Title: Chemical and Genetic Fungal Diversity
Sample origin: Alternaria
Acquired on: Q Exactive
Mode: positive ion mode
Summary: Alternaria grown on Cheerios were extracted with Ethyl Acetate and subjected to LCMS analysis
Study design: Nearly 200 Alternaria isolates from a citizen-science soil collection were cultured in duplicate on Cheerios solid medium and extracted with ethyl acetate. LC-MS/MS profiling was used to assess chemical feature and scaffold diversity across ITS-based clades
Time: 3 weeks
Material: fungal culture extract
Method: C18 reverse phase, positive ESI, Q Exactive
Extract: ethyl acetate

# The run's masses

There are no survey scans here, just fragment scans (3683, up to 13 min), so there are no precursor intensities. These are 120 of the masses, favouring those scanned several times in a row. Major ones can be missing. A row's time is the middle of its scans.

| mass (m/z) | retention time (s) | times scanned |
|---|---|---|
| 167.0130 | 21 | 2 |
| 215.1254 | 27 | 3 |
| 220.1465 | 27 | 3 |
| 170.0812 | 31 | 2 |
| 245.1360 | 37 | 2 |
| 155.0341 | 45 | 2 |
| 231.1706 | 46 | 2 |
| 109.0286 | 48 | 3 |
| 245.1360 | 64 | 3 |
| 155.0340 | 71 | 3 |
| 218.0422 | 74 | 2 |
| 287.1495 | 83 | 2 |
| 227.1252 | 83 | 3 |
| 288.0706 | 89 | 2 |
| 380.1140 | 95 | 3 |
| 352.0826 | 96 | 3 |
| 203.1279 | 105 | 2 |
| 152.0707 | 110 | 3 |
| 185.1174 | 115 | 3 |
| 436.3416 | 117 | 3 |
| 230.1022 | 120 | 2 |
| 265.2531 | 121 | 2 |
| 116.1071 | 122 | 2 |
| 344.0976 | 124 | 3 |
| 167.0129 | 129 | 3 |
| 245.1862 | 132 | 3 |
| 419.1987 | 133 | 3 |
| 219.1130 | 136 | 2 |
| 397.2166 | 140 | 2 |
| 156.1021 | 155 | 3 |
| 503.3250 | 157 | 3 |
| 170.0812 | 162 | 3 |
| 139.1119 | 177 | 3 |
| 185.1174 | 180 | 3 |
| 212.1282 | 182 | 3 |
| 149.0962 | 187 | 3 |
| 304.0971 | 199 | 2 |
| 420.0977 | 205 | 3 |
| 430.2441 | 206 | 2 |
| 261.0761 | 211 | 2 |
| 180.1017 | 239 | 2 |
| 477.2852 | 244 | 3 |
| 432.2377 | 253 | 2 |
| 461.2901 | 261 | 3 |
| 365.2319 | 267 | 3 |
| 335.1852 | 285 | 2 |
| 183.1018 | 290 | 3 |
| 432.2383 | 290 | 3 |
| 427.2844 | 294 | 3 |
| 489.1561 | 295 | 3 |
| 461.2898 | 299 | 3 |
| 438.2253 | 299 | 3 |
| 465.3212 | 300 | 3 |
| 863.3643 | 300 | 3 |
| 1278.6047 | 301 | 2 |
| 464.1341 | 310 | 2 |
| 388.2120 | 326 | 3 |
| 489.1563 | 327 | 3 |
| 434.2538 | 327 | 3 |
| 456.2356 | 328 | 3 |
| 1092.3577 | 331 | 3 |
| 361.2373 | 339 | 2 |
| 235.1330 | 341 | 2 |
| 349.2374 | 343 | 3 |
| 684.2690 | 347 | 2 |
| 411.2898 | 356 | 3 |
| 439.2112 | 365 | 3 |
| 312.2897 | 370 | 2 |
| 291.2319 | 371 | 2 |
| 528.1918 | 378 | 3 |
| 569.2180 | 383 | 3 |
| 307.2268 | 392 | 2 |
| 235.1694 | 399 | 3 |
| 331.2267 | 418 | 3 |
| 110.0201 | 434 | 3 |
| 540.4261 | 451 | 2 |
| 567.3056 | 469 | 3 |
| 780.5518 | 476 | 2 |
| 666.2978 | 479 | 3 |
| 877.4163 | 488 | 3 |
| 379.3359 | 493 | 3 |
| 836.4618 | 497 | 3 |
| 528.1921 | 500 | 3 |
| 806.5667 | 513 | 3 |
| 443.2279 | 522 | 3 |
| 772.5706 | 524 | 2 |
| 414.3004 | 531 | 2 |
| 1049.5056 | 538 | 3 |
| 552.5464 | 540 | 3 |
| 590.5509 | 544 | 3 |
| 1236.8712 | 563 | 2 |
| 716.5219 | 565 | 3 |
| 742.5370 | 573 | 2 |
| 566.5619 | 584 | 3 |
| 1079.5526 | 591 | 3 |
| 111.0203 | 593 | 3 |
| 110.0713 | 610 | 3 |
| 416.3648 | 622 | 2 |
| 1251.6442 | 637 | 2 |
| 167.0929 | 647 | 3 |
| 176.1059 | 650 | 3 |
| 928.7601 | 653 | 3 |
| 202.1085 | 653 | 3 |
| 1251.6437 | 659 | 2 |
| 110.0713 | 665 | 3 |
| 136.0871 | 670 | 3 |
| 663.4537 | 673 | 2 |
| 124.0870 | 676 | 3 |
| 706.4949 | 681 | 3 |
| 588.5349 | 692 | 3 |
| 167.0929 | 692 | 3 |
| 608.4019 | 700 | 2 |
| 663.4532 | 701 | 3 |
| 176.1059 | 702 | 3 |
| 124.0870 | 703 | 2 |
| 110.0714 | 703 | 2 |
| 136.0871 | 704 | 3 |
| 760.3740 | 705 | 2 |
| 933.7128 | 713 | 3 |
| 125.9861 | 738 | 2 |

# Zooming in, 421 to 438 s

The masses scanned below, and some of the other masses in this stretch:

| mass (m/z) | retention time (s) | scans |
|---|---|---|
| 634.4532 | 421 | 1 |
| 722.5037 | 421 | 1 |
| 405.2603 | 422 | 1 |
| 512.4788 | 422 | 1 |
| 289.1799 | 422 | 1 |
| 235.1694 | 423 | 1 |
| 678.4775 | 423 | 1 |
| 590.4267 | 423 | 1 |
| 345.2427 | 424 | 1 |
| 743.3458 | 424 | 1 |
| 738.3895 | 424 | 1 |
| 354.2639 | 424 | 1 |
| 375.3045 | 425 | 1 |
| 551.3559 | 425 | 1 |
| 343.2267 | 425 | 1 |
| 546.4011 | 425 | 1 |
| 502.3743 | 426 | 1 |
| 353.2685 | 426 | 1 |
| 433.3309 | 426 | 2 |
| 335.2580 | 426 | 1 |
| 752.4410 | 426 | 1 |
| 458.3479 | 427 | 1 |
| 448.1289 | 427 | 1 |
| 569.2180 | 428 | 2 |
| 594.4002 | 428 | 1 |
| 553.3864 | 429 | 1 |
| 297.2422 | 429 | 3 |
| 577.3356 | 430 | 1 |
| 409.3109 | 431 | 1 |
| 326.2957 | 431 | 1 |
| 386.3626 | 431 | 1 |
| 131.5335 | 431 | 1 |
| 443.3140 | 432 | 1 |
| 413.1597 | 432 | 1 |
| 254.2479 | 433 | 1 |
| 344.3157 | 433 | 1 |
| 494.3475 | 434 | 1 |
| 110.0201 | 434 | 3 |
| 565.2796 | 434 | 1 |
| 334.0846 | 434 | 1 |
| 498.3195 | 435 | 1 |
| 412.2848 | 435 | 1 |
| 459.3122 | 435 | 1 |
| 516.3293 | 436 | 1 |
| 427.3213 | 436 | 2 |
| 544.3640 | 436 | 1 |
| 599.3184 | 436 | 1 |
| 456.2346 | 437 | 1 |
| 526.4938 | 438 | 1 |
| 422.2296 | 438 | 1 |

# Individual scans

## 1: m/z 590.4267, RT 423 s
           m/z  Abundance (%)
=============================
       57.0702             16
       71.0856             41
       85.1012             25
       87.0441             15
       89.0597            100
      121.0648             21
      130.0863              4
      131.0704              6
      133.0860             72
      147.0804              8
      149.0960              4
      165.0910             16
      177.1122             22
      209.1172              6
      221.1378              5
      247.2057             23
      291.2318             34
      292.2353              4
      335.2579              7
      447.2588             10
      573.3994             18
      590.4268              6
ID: Tentatively CCCCCCCCCc1ccc(OCCOCCOCCOCCOCCOCCOCCOCCO)cc1 or a related isomer (C31H56O9, [M+NH4]+). Likely class: Phenol ethers.
Peaks: 57.0702: C4H9+ | 71.0856: C5H11+ | 85.1012: C6H13+ | 87.0441: C4H7O2+ | 121.0648: C8H9O+ | 131.0704: C6H11O3+ | 147.0804: C10H11O+ | 165.0910: C10H13O2+ | 209.1172: C12H17O3+ | 247.2057: C17H27O+ | 291.2318: C19H31O2+ | 447.2588: C22H39O9+ | 573.3994: C31H57O9+ (NH3 lost) | 590.4268: C31H60NO9+ precursor
Ranked candidates for C31H56O9 [M+NH4]+: CCCCCCCCCc1ccc(OCCOCCOCCOCCOCCOCCOCCOCCO)cc1 0.30 | CCCCCCC(C)(C)c1ccc(OCCOCCOCCOCCOCCOCCOCCOCCO)cc1 0.20 | other 0.50

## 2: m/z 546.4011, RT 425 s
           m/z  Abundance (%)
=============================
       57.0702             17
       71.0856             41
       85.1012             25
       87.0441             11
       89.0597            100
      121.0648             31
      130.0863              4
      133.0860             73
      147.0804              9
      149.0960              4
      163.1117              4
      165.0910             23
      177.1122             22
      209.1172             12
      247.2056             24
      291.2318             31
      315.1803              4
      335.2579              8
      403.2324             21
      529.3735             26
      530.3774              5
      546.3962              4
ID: Tentatively CCCCCCCCCc1ccc(OCCOCCOCCOCCOCCOCCOCCO)cc1 or a related isomer (C29H52O8, [M+NH4]+). Likely class: Benzene and substituted derivatives.
Peaks: 57.0702: C4H9+ | 71.0856: C5H11+ | 85.1012: C6H13+ | 87.0441: C4H7O2+ | 121.0648: C8H9O+ | 147.0804: C10H11O+ | 165.0910: C10H13O2+ | 209.1172: C12H17O3+ | 247.2056: C17H27O+ | 291.2318: C19H31O2+ | 403.2324: C20H35O8+ | 529.3735: C29H53O8+ (NH3 lost) | 546.3962: C29H56NO8+ precursor
Ranked candidates for C29H52O8 [M+NH4]+: CCCCCCCCCc1ccc(OCCOCCOCCOCCOCCOCCOCCO)cc1 0.22 | CCCCCCC(C)(C)c1ccc(OCCOCCOCCOCCOCCOCCOCCO)cc1 0.18 | other 0.60

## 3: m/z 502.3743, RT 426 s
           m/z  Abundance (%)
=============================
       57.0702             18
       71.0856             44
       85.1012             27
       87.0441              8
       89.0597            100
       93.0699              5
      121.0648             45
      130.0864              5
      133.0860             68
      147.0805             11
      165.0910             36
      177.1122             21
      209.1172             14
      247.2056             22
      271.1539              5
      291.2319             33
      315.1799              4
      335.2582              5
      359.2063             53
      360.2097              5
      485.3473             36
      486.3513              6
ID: Ion formula C27H52NO7+; adduct and structure open. Likely class: Benzene and substituted derivatives.
Peaks: 57.0702: C4H9+ | 71.0856: C5H11+ | 85.1012: C6H13+ | 87.0441: C4H7O2+ | 93.0699: C7H9+ | 121.0648: C8H9O+ | 147.0805: C10H11O+ | 165.0910: C10H13O2+ | 209.1172: C12H17O3+ | 247.2056: C17H27O+ | 271.1539: C14H23O5+ | 315.1799: C16H27O6+ | 359.2063: C18H31O7+ | 485.3473: C27H49O7+ (NH3 lost)

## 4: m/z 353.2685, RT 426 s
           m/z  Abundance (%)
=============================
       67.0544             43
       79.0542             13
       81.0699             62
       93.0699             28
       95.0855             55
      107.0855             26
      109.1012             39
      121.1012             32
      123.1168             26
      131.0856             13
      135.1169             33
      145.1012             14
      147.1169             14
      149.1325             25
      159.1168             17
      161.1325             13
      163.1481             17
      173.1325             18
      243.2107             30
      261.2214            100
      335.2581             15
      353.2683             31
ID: [M+H]+ of MG 18:3, C21H36O4.
Peaks: 67.0544: C5H7+ | 79.0542: C6H7+ | 81.0699: C6H9+ | 93.0699: C7H9+ | 95.0855: C7H11+ | 107.0855: C8H11+ | 109.1012: C8H13+ | 121.1012: C9H13+ | 123.1168: C9H15+ | 131.0856: C10H11+ | 135.1169: C10H15+ | 145.1012: C11H13+ | 147.1169: C11H15+ | 149.1325: C11H17+ | 159.1168: C12H15+ | 161.1325: C12H17+ | 163.1481: C12H19+ | 173.1325: C13H17+ | 243.2107: C18H27+ | 261.2214: C18H29O+ (C3H8O3 lost) | 335.2581: C21H35O3+ (H2O lost) | 353.2683: C21H37O4+ precursor

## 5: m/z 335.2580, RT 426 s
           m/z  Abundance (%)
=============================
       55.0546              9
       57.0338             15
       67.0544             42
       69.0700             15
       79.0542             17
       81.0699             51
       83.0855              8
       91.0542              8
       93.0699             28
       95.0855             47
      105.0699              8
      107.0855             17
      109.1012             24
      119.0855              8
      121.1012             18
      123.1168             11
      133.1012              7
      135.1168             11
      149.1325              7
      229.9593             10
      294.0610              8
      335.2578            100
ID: Elutes with scan 4, and the two masses fit one molecule, C21H36O4, as [M+H]+ there and [M+H-H2O]+ here. A weak lead: MG 18:3, C21H36O4, [M+H-H2O]+.
Peaks: 55.0546: C4H7+ | 57.0338: C3H5O+ | 67.0544: C5H7+ | 69.0700: C5H9+ | 79.0542: C6H7+ | 81.0699: C6H9+ | 83.0855: C6H11+ | 91.0542: C7H7+ | 93.0699: C7H9+ | 95.0855: C7H11+ | 105.0699: C8H9+ | 107.0855: C8H11+ | 109.1012: C8H13+ | 119.0855: C9H11+ | 121.1012: C9H13+ | 123.1168: C9H15+ | 133.1012: C10H13+ | 135.1168: C10H15+ | 149.1325: C11H17+ | 335.2578: C21H35O3+ precursor

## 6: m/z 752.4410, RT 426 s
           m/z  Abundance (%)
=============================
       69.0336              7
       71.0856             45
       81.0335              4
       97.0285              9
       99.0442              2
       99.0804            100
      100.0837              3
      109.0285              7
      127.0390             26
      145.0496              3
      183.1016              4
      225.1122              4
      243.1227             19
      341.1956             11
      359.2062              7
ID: Tentative composition C36H66NO15+.
Peaks: 69.0336: C4H5O+ | 71.0856: C5H11+ | 81.0335: C5H5O+ | 97.0285: C5H5O2+ | 99.0804: C6H11O+ | 109.0285: C6H5O2+ | 127.0390: C6H7O3+ | 243.1227: C12H19O5+ | 341.1956: C18H29O6+ | 359.2062: C18H31O7+

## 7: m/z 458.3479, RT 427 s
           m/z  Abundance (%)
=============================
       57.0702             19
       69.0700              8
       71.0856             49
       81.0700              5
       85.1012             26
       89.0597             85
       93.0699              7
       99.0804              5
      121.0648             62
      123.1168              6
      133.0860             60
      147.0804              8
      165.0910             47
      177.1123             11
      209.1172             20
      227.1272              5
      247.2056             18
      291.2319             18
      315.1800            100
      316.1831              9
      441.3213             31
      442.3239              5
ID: C25H48NO6+; most likely C25H44O6 as [M+NH4]+. No structure assigned. Likely class: Benzene and substituted derivatives.
Peaks: 57.0702: C4H9+ | 69.0700: C5H9+ | 71.0856: C5H11+ | 81.0700: C6H9+ | 85.1012: C6H13+ | 93.0699: C7H9+ | 99.0804: C6H11O+ | 121.0648: C8H9O+ | 123.1168: C9H15+ | 147.0804: C10H11O+ | 165.0910: C10H13O2+ | 209.1172: C12H17O3+ | 227.1272: C12H19O4+ | 247.2056: C17H27O+ | 315.1800: C16H27O6+ | 441.3213: C25H45O6+ (NH3 lost)
Ranked candidates for C25H44O6 [M+NH4]+: CCCCCCC(C)(C)c1ccc(OCCOCCOCCOCCOCCO)cc1 0.28 | CCCCCCCCCc1ccc(OCCOCCOCCOCCOCCO)cc1 0.14 | other 0.58

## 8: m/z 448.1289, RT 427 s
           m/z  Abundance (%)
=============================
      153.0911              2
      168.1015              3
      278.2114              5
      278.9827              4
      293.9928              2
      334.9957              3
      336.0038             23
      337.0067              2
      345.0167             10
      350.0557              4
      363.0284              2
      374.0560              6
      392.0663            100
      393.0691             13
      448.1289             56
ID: Likely metal adduct ion.

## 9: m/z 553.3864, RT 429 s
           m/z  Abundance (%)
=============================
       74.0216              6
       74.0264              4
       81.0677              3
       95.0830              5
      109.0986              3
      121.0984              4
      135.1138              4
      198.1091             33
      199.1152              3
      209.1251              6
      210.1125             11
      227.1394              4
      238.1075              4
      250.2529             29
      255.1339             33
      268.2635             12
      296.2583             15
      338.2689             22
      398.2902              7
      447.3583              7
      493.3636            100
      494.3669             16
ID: C30H53N2O7+; most likely C30H52N2O7 as [M+H]+. No structure assigned.
Peaks: 210.1125: C11H16NO3+ | 238.1075: C12H16NO4+ | 250.2529: C17H32N+ | 255.1339: C12H19N2O4+ | 268.2635: C17H34NO+ | 296.2583: C18H34NO2+ | 338.2689: C20H36NO3+ | 398.2902: C22H40NO5+ | 447.3583: C27H47N2O3+ | 493.3636: C28H49N2O5+ (C2H4O2 lost)

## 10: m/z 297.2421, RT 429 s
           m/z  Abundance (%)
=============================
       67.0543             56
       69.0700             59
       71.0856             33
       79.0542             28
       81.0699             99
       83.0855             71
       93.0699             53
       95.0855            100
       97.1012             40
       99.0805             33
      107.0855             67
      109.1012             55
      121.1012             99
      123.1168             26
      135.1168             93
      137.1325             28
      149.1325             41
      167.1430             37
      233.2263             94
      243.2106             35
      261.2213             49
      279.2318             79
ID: Ion formula C18H33O3+; adduct and structure open.
Peaks: 67.0543: C5H7+ | 69.0700: C5H9+ | 71.0856: C5H11+ | 79.0542: C6H7+ | 81.0699: C6H9+ | 83.0855: C6H11+ | 93.0699: C7H9+ | 95.0855: C7H11+ | 97.1012: C7H13+ | 99.0805: C6H11O+ | 107.0855: C8H11+ | 109.1012: C8H13+ | 121.1012: C9H13+ | 123.1168: C9H15+ | 135.1168: C10H15+ | 137.1325: C10H17+ | 149.1325: C11H17+ | 167.1430: C11H19O+ | 233.2263: C17H29+ (CH2O2 + H2O lost) | 243.2106: C18H27+ (3 H2O lost) | 261.2213: C18H29O+ (2 H2O lost) | 279.2318: C18H31O2+ (H2O lost)

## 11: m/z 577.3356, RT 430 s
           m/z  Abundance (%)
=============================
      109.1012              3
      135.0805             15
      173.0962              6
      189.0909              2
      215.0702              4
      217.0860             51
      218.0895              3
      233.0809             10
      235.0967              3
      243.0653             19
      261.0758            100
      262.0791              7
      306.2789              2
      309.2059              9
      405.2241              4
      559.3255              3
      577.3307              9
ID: C30H50NaO9+; most likely C30H50O9 as [M+Na]+. No structure assigned. A better scan would help confirm this.
Peaks: 135.0805: C9H11O+ | 173.0962: C12H13O+ | 215.0702: C13H11O3+ | 217.0860: C13H13O3+ | 233.0809: C13H13O4+ | 243.0653: C14H11O4+ | 261.0758: C14H13O5+ | 309.2059: C18H29O4+ | 405.2241: C21H34NaO6+ | 577.3307: C30H50NaO9+ precursor

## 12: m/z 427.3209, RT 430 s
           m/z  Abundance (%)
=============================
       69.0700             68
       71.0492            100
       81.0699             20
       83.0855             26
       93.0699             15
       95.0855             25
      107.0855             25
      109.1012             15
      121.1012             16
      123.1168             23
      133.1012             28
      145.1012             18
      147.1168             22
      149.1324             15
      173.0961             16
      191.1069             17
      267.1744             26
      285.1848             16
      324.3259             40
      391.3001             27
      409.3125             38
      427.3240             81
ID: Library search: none. Formula: undetermined. Neutral losses: 2 H2O to 391.3001. Fragments with one fitting formula: 149.1324 C11H17+, 147.1168 C11H15+, 145.1012 C11H13+, 133.1012 C10H13+, 123.1168 C9H15+, 121.1012 C9H13+, 109.1012 C8H13+, 107.0855 C8H11+, 95.0855 C7H11+, 93.0699 C7H9+, 83.0855 C6H11+, 81.0699 C6H9+, 71.0492 C4H7O+, 69.0700 C5H9+.

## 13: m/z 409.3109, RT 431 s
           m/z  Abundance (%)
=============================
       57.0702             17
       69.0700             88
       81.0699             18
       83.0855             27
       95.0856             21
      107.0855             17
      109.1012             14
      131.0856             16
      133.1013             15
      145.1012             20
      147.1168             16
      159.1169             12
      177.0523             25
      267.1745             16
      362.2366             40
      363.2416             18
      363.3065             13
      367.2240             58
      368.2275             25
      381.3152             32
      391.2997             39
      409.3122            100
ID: Tentative composition C28H41O2+.
Peaks: 57.0702: C4H9+ | 69.0700: C5H9+ | 81.0699: C6H9+ | 83.0855: C6H11+ | 95.0856: C7H11+ | 107.0855: C8H11+ | 109.1012: C8H13+ | 131.0856: C10H11+ | 133.1013: C10H13+ | 145.1012: C11H13+ | 147.1168: C11H15+ | 159.1169: C12H15+ | 267.1745: C19H23O+ | 381.3152: C27H41O+ (CO lost) | 391.2997: C28H39O+ (H2O lost) | 409.3122: C28H41O2+ precursor

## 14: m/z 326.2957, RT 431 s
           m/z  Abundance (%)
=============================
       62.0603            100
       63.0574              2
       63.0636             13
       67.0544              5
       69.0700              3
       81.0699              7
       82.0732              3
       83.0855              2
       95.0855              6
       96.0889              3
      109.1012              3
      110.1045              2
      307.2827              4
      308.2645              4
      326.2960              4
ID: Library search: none. Formula: undetermined. Fragments with one fitting formula: 95.0855 C7H11+, 81.0699 C6H9+, 67.0544 C5H7+, 62.0603 C2H8NO+.

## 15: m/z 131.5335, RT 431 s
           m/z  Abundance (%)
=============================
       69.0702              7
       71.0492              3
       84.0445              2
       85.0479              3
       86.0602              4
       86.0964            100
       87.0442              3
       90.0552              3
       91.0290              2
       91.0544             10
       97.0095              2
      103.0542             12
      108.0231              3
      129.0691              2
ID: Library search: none. Formula: undetermined.

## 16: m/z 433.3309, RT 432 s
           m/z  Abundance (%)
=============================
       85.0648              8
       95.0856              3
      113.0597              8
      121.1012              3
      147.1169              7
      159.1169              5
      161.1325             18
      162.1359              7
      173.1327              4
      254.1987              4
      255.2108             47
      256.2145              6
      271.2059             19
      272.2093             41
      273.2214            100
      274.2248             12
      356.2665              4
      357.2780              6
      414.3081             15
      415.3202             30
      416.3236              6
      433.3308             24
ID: Tentatively Barbourgenin, CC1C2C(CC3C4CCC5CC(O)CCC5(C)C4CCC32C)OC12CCC(CO)CO2 or a related isomer (C27H44O4, [M+H]+).
Peaks: 85.0648: C5H9O+ | 113.0597: C6H9O2+ | 147.1169: C11H15+ | 159.1169: C12H15+ | 161.1325: C12H17+ | 173.1327: C13H17+ | 255.2108: C19H27+ | 271.2059: C19H27O+ | 273.2214: C19H29O+ | 357.2780: C24H37O2+ (C3H8O2 lost) | 415.3202: C27H43O3+ (H2O lost) | 433.3308: C27H45O4+ precursor

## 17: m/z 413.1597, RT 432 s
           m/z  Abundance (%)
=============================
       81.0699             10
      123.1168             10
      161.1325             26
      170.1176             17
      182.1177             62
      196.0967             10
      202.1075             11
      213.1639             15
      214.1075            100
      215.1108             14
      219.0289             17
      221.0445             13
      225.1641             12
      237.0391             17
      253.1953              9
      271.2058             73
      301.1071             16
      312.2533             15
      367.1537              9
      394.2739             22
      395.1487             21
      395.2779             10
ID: Ion formula C23H25O7+; adduct and structure open. A better scan would help confirm this. Some main peaks are unassigned, so the spectrum may be mixed.

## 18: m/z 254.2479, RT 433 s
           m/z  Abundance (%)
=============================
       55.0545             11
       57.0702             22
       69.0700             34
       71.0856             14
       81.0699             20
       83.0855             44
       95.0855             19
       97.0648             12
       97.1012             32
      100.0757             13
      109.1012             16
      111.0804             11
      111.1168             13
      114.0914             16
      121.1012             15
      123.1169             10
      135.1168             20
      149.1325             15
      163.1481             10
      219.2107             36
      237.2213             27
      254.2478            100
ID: C16H32NO+; most likely C16H31NO as [M+H]+. No structure assigned. Likely class: Fatty Acyls.
Peaks: 55.0545: C4H7+ | 57.0702: C4H9+ | 69.0700: C5H9+ | 71.0856: C5H11+ | 81.0699: C6H9+ | 83.0855: C6H11+ | 95.0855: C7H11+ | 97.0648: C6H9O+ | 97.1012: C7H13+ | 100.0757: C5H10NO+ | 109.1012: C8H13+ | 111.0804: C7H11O+ | 111.1168: C8H15+ | 114.0914: C6H12NO+ | 121.1012: C9H13+ | 123.1169: C9H15+ | 135.1168: C10H15+ | 219.2107: C16H27+ (H2O + NH3 lost) | 237.2213: C16H29O+ (NH3 lost) | 254.2478: C16H32NO+ precursor

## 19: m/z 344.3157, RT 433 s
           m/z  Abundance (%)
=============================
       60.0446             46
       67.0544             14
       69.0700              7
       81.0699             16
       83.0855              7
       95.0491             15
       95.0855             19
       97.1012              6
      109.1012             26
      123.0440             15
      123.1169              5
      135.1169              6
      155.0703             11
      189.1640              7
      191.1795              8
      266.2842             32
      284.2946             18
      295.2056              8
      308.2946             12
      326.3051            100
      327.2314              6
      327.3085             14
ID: Probably Cer 20:0;O2, C20H41NO3, as [M+H]+.
Peaks: 60.0446: C2H6NO+ | 67.0544: C5H7+ | 69.0700: C5H9+ | 81.0699: C6H9+ | 83.0855: C6H11+ | 95.0491: C6H7O+ | 95.0855: C7H11+ | 97.1012: C7H13+ | 109.1012: C8H13+ | 123.1169: C9H15+ | 135.1169: C10H15+ | 189.1640: C14H21+ | 266.2842: C18H36N+ (C2H6O3 lost) | 284.2946: C18H38NO+ (C2H4O2 lost) | 308.2946: C20H38NO+ (2 H2O lost) | 326.3051: C20H40NO2+ (H2O lost)

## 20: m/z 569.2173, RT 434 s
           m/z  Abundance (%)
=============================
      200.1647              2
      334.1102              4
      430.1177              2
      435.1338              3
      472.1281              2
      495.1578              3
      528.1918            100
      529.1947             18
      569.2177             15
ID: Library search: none. Ranked ion formulas (unconfirmed): C32H35ClN2NaO4+, score 0.15.

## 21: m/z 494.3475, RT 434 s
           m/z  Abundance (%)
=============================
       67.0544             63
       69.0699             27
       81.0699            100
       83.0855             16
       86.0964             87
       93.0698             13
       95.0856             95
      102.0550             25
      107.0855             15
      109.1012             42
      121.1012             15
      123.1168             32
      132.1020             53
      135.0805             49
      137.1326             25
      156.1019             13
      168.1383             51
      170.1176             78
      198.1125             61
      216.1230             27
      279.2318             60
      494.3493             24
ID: Tentative composition C28H48NO6+. Another ion of the same compound would help confirm this.
Peaks: 67.0544: C5H7+ | 69.0699: C5H9+ | 81.0699: C6H9+ | 83.0855: C6H11+ | 93.0698: C7H9+ | 95.0856: C7H11+ | 107.0855: C8H11+ | 109.1012: C8H13+ | 121.1012: C9H13+ | 123.1168: C9H15+ | 135.0805: C9H11O+ | 137.1326: C10H17+ | 156.1019: C8H14NO2+ | 168.1383: C10H18NO+ | 170.1176: C9H16NO2+ | 198.1125: C10H16NO3+ | 216.1230: C10H18NO4+ | 279.2318: C18H31O2+ | 494.3493: C28H48NO6+ precursor

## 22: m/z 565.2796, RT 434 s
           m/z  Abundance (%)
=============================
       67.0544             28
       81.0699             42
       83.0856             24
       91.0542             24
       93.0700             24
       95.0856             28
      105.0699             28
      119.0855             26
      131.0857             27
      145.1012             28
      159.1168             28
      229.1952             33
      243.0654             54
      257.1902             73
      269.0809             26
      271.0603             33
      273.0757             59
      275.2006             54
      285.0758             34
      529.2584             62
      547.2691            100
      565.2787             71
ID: Tentative composition C33H41O8+.
Peaks: 67.0544: C5H7+ | 81.0699: C6H9+ | 83.0856: C6H11+ | 91.0542: C7H7+ | 93.0700: C7H9+ | 95.0856: C7H11+ | 105.0699: C8H9+ | 119.0855: C9H11+ | 131.0857: C10H11+ | 145.1012: C11H13+ | 159.1168: C12H15+ | 229.1952: C17H25+ | 243.0654: C14H11O4+ | 257.1902: C18H25O+ | 269.0809: C16H13O4+ | 271.0603: C15H11O5+ | 273.0757: C15H13O5+ | 275.2006: C18H27O2+ | 285.0758: C16H13O5+ | 529.2584: C33H37O6+ (2 H2O lost) | 547.2691: C33H39O7+ (H2O lost) | 565.2787: C33H41O8+ precursor

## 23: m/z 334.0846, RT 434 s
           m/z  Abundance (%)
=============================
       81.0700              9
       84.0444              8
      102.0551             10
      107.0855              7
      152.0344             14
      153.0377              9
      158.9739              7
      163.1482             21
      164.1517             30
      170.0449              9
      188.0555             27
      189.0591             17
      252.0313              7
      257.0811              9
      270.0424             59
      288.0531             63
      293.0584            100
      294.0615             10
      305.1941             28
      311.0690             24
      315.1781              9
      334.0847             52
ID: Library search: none. Formula: undetermined. Fragments with one fitting formula: 170.0449 C7H8NO4+, 107.0855 C8H11+, 102.0551 C4H8NO2+, 84.0444 C4H6NO+, 81.0700 C6H9+.

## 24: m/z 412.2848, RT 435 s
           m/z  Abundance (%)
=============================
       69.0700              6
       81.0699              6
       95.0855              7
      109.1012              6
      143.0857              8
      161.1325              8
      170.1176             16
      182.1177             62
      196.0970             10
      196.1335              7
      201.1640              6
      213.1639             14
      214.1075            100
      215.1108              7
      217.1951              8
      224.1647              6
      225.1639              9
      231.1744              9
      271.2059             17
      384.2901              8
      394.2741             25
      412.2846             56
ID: Ion formula C26H38NO3+; adduct and structure open. Likely class: Prenol lipids.
Peaks: 69.0700: C5H9+ | 81.0699: C6H9+ | 95.0855: C7H11+ | 109.1012: C8H13+ | 143.0857: C11H11+ | 161.1325: C12H17+ | 170.1176: C9H16NO2+ | 182.1177: C10H16NO2+ | 196.0970: C10H14NO3+ | 196.1335: C11H18NO2+ | 201.1640: C15H21+ | 213.1639: C16H21+ | 217.1951: C16H25+ | 224.1647: C13H22NO2+ | 225.1639: C17H21+ | 231.1744: C16H23O+ | 271.2059: C19H27O+ | 384.2901: C25H38NO2+ (CO lost) | 394.2741: C26H36NO2+ (H2O lost) | 412.2846: C26H38NO3+ precursor

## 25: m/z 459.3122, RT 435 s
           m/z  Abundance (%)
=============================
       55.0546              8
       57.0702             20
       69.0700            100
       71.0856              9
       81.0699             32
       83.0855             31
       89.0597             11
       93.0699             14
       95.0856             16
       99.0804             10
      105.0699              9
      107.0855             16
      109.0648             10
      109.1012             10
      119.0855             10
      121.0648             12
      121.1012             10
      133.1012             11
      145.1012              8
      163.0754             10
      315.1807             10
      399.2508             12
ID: C28H43O5+; most likely C28H42O5 as [M+H]+. No structure assigned.
Peaks: 55.0546: C4H7+ | 57.0702: C4H9+ | 69.0700: C5H9+ | 71.0856: C5H11+ | 81.0699: C6H9+ | 83.0855: C6H11+ | 93.0699: C7H9+ | 95.0856: C7H11+ | 99.0804: C6H11O+ | 105.0699: C8H9+ | 107.0855: C8H11+ | 109.0648: C7H9O+ | 109.1012: C8H13+ | 119.0855: C9H11+ | 121.0648: C8H9O+ | 121.1012: C9H13+ | 133.1012: C10H13+ | 145.1012: C11H13+ | 163.0754: C10H11O2+
Ranked candidates for C28H42O5 [M+H]+: Chaxine B, CC(C)C(C)C=CC(C)C1CCC2C(=CC(=O)OC3(C)CCC(O)CC3=O)C(=O)CCC21C 0.09 | CC(C)C(C)C=CC(C)C1CCC2C34CCC5C6OOC6CCC5(C)C3C(OO4)C(=O)C12C 0.06 | other 0.85

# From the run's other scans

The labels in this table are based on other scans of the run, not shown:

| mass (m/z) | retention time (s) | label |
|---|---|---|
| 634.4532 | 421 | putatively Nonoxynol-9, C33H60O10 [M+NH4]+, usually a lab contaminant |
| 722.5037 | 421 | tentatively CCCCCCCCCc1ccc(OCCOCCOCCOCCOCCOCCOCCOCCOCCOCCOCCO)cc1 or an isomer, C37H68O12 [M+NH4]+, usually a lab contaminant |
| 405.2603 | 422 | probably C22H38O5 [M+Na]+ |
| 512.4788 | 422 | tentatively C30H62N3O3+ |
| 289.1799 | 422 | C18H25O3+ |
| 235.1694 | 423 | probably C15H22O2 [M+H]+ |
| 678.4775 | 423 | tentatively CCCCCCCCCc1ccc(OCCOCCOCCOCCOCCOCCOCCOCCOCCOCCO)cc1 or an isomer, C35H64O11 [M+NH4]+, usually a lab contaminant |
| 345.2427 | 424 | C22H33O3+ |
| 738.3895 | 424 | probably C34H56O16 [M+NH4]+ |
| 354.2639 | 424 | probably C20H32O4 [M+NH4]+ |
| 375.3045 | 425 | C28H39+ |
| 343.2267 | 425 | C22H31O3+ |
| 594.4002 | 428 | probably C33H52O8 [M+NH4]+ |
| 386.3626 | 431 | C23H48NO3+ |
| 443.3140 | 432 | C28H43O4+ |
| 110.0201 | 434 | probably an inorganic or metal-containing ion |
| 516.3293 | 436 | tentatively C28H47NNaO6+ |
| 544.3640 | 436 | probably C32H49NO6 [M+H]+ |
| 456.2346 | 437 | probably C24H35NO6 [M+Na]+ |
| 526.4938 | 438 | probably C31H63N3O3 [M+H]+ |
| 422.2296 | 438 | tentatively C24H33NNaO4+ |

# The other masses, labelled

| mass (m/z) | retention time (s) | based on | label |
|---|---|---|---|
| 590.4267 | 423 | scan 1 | tentatively CCCCCCCCCc1ccc(OCCOCCOCCOCCOCCOCCOCCOCCO)cc1 or an isomer, C31H56O9 [M+NH4]+, usually a lab contaminant |
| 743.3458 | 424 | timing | probably [M+Na]+ of the molecule that gives 738.3895 (C34H56O16) |
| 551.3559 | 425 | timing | probably [M+Na]+ of the molecule that gives 546.4011 (tentatively CCCCCCCCCc1ccc(OCCOCCOCCOCCOCCOCCOCCO)cc1 or an isomer), usually a lab contaminant |
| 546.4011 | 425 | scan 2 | tentatively CCCCCCCCCc1ccc(OCCOCCOCCOCCOCCOCCOCCO)cc1 or an isomer, C29H52O8 [M+NH4]+, usually a lab contaminant |
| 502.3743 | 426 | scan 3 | C27H52NO7+ |
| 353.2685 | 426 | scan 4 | MG 18:3, C21H36O4 [M+H]+ |
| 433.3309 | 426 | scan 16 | tentatively Barbourgenin or an isomer, C27H44O4 [M+H]+ |
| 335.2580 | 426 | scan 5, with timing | probably [M+H-H2O]+ of the molecule that gives 353.2685 (MG 18:3) |
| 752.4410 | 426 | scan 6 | tentatively C36H66NO15+ |
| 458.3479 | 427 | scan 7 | probably C25H44O6 [M+NH4]+ |
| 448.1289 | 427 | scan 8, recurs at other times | probably a metal adduct ion (perhaps background, or a peak's tail) |
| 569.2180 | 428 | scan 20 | no label |
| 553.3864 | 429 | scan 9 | probably C30H52N2O7 [M+H]+ |
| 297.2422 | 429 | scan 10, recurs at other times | C18H33O3+ (perhaps background, or a peak's tail) |
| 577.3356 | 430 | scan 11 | probably C30H50O9 [M+Na]+ |
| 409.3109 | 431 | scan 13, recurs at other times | tentatively C28H41O2+ (perhaps background, or a peak's tail) |
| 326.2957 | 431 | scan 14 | no label |
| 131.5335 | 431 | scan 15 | no label |
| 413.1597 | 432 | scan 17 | probably C23H25O7+ (the spectrum may be mixed) |
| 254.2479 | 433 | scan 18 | probably C16H31NO [M+H]+ |
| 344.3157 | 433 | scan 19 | likely Cer 20:0;O2, C20H41NO3 [M+H]+ |
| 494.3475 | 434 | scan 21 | tentatively C28H48NO6+ |
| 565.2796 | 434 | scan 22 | tentatively C33H41O8+ |
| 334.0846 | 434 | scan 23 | no label |
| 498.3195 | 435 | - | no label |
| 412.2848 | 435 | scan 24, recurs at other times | C26H38NO3+ (perhaps background, or a peak's tail) |
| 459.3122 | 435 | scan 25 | probably C28H42O5 [M+H]+ |
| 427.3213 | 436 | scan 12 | no label |
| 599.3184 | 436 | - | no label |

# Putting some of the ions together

- At 424 s, 2 masses probably come from one molecule, C34H56O16: 738.3895 [M+NH4]+ and 743.3458 [M+Na]+.
- At 425 s, 2 masses probably come from one molecule, tentatively CCCCCCCCCc1ccc(OCCOCCOCCOCCOCCOCCOCCO)cc1 or an isomer (C29H52O8), usually a lab contaminant: 546.4011 [M+NH4]+ and 551.3559 [M+Na]+.
- At 426 s, 2 masses probably come from one molecule, MG 18:3 (C21H36O4): 353.2685 [M+H]+ and 335.2580 [M+H-H2O]+.